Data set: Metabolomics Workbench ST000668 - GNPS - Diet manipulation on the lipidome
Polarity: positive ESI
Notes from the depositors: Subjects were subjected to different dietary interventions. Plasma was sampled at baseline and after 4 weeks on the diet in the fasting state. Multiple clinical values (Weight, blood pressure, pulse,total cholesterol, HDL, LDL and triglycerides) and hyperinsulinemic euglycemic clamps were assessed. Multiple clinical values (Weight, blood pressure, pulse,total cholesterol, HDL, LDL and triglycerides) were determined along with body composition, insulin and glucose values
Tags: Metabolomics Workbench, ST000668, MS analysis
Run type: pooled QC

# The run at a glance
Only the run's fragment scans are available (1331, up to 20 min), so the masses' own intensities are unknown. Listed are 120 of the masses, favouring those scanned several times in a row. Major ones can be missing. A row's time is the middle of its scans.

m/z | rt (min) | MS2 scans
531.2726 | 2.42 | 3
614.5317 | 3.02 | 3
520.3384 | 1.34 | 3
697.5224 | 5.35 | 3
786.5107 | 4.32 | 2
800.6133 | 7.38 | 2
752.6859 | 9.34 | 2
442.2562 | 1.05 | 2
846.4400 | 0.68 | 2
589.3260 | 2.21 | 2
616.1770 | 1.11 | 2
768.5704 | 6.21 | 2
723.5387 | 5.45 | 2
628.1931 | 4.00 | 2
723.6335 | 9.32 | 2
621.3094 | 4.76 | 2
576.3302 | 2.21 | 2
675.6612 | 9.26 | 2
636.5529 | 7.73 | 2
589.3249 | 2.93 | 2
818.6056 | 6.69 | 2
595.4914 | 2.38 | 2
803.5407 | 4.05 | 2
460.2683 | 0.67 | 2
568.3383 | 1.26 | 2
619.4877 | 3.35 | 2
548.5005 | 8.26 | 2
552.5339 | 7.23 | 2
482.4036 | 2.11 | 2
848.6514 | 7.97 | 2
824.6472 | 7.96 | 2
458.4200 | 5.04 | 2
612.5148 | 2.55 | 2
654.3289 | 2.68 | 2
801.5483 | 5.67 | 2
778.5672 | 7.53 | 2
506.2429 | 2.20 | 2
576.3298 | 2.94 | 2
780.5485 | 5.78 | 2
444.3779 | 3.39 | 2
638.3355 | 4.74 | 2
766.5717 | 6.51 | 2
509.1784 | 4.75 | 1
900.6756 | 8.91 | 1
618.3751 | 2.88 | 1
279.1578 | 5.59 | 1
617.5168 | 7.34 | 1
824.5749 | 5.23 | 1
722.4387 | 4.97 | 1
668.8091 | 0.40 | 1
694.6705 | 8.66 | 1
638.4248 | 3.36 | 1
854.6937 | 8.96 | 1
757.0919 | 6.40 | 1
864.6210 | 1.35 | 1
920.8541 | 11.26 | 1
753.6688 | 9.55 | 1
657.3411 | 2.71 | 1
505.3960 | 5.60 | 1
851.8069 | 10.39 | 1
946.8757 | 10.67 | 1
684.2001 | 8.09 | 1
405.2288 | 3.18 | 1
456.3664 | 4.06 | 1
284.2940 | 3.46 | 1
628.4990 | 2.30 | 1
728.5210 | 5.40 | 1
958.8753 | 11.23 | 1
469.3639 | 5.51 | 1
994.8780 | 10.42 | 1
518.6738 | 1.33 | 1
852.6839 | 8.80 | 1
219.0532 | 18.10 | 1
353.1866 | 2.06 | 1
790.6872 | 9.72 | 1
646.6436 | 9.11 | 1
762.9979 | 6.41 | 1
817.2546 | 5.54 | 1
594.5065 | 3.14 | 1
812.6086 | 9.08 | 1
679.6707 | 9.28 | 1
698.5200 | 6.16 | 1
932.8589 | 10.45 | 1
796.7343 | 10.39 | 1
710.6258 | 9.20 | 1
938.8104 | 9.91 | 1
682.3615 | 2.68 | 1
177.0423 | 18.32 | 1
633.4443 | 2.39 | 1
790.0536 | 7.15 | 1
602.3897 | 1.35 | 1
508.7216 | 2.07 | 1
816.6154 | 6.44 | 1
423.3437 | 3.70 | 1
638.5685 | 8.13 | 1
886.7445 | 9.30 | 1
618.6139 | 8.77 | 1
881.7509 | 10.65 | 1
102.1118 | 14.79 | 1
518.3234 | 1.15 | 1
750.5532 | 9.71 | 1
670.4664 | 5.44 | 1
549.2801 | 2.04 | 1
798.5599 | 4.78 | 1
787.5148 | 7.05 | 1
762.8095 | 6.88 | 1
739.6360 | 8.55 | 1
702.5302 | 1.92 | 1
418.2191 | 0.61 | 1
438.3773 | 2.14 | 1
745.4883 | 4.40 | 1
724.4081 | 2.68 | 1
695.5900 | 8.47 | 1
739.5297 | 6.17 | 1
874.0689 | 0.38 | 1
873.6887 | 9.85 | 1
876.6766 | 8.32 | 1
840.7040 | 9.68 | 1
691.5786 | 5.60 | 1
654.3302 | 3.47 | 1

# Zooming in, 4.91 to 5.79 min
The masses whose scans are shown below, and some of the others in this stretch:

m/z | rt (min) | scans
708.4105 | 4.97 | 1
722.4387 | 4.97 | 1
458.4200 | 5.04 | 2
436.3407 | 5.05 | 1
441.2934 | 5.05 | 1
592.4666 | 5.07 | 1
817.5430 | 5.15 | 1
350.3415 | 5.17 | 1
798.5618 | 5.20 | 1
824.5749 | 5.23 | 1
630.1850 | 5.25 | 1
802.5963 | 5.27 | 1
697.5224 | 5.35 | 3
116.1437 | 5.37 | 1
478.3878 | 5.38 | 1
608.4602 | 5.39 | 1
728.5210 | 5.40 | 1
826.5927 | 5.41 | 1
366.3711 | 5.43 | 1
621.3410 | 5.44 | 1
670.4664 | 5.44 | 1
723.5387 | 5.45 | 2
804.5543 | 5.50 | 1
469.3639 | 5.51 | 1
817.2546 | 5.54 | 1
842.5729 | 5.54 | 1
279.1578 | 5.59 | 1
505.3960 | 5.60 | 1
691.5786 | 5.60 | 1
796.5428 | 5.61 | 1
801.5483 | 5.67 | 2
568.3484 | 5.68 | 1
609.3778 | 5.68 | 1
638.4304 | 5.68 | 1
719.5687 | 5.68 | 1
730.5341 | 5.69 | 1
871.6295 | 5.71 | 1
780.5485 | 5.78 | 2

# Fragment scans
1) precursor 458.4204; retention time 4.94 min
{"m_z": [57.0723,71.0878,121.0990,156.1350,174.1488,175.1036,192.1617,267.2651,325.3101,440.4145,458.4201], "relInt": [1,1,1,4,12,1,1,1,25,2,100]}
Tentative composition C27H56NO4+. A better scan would help confirm this.

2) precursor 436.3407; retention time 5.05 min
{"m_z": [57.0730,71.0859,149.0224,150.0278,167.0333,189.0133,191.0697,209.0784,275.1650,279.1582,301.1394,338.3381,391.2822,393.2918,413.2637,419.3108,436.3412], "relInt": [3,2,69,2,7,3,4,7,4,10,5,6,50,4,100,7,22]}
Losses from the precursor: C2H7N to 391.2822. C26H46NO4+; most likely C26H42O4 as [M+NH4]+. No structure assigned. Likely class: Benzene and substituted derivatives. A better scan would help confirm this.

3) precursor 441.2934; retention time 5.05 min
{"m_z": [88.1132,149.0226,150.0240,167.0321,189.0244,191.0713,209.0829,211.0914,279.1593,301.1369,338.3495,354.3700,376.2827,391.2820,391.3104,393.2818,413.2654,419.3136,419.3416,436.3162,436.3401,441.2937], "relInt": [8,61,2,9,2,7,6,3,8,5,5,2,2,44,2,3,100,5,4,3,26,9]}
Losses from the precursor: C2H4 to 413.2654. C26H42NaO4+; most likely C26H42O4 as [M+Na]+. No structure assigned. Likely class: Benzene and substituted derivatives. This ion alone may not settle the call.

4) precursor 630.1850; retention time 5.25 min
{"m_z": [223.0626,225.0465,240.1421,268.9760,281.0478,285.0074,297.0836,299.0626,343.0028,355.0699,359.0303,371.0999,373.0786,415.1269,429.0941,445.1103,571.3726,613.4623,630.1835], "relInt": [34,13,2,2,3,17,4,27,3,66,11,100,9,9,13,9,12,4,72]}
Reads as siloxane background ion.

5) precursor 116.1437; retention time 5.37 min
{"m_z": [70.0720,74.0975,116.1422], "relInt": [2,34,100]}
Losses from the precursor: C3H6 to 74.0975. C7H18N+; most likely C7H17N as [M+H]+. No structure assigned. Likely class: Organonitrogen compounds. A better scan would help confirm this.
Possible structures for C7H17N [M+H]+ (probability): Butylisopropylamine, CCCCNC(C)C, p=14%; methanidyl(dipropyl)azanium, [CH2-][NH+](CCC)CCC, p=3%; none of these, p=83%

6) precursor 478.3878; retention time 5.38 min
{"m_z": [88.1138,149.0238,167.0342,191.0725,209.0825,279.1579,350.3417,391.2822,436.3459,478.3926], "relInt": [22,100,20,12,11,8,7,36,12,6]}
Tentative composition C29H52NO4+. May be an in-source fragment.

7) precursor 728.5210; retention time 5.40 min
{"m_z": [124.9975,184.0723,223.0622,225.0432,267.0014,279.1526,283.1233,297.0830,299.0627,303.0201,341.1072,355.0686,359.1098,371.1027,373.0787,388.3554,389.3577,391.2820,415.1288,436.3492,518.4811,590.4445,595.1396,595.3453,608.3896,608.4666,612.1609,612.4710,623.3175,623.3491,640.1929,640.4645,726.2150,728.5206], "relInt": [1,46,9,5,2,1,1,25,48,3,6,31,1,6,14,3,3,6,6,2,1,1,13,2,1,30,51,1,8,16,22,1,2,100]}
PC 32:3, C40H74NO8P, [M+H]+; phosphatidylcholine by its class-specific fragments.

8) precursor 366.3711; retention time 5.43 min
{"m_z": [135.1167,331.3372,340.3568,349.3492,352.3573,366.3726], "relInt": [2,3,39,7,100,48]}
The ion is C24H48NO+.

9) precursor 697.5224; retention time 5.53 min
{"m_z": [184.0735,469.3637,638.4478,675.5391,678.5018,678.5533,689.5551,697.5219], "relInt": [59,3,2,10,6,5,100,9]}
The ion is C37H75N2NaO6P+. This ion alone may not settle the call. Much of the strong signal is not assigned to this ion.

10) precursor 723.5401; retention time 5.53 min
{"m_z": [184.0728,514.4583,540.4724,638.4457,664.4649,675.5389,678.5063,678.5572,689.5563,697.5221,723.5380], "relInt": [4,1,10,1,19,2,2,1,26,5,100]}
Tentative composition C39H77N2NaO6P+. Likely class: Sphingolipids.

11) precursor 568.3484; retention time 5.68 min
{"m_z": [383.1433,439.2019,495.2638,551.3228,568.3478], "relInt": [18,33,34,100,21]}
Losses from the precursor: NH3 to 551.3228. C34H51NO4P+; most likely C34H47O4P as [M+NH4]+. No structure assigned.

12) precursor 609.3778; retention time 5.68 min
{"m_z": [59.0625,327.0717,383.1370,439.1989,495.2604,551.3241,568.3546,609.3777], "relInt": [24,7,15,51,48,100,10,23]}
Tentative composition C36H54N2O4P+. This ion alone may not settle the call.

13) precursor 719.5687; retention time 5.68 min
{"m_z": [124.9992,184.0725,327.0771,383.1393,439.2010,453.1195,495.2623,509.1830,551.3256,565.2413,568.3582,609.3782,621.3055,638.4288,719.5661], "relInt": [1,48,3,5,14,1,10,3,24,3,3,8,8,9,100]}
Tentative composition C39H80N2O7P+. A better scan would help confirm this.

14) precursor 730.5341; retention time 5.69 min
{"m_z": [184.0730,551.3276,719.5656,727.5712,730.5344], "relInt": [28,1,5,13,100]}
C40H77NO8P+; most likely C40H76NO8P as [M+H]+. No structure assigned. Likely class: Glycerophospholipids.

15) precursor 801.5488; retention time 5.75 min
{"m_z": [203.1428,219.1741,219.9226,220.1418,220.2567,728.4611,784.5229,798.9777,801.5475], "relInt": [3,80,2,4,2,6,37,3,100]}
Losses from the precursor: NH3 to 784.5229. Tentatively Irganox 3114, CC(C)(C)c1cc(Cn2c(=O)n(Cc3cc(C(C)(C)C)c(O)c(C(C)(C)C)c3)c(=O)n(Cc3cc(C(C)(C)C)c(O)c(C(C)(C)C)c3)c2=O)cc(C(C)(C)C)c1O (C48H69N3O6, [M+NH4]+). Likely class: Benzene and substituted derivatives.
Possible structures for C48H69N3O6 [M+NH4]+ (probability): Irganox 3114, CC(C)(C)c1cc(Cn2c(=O)n(Cc3cc(C(C)(C)C)c(O)c(C(C)(C)C)c3)c(=O)n(Cc3cc(C(C)(C)C)c(O)c(C(C)(C)C)c3)c2=O)cc(C(C)(C)C)c1O, p=66%; none of these, p=34%

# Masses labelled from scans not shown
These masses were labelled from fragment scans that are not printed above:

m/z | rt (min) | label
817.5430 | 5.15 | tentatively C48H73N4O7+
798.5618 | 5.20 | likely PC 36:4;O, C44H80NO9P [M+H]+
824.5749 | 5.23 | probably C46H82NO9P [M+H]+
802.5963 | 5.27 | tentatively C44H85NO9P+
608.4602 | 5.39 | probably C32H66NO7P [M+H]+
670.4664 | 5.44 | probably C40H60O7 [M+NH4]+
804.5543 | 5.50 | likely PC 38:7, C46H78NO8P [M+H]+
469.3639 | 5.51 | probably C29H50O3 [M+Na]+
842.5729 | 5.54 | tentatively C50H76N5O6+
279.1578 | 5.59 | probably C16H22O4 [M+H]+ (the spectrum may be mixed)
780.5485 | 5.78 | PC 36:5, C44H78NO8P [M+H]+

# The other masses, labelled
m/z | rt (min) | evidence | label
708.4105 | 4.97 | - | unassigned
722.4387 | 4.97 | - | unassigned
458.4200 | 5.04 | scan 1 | tentatively C27H56NO4+
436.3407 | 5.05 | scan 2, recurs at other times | probably C26H42O4 [M+NH4]+ (perhaps background, or a peak's tail)
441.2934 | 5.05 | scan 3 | probably C26H42O4 [M+Na]+
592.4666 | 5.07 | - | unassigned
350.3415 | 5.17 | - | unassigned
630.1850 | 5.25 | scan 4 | probably a siloxane background ion
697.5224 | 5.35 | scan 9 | probably C37H75N2NaO6P+ (the spectrum may be mixed)
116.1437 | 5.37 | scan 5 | probably C7H17N [M+H]+
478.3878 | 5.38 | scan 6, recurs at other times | tentatively C29H52NO4+ (perhaps background, or a peak's tail)
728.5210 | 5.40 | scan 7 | PC 32:3, C40H74NO8P [M+H]+
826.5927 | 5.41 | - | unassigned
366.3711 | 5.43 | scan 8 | C24H48NO+
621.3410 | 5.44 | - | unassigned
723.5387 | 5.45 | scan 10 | tentatively C39H77N2NaO6P+
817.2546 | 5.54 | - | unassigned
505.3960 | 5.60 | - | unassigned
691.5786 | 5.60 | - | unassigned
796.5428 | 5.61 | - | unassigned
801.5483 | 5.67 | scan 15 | tentatively Irganox 3114, C48H69N3O6 [M+NH4]+, usually a lab contaminant
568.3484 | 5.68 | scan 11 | probably C34H47O4P [M+NH4]+
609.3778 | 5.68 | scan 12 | tentatively C36H54N2O4P+
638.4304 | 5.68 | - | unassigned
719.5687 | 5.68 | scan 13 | tentatively C39H80N2O7P+
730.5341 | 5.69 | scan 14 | probably C40H76NO8P [M+H]+
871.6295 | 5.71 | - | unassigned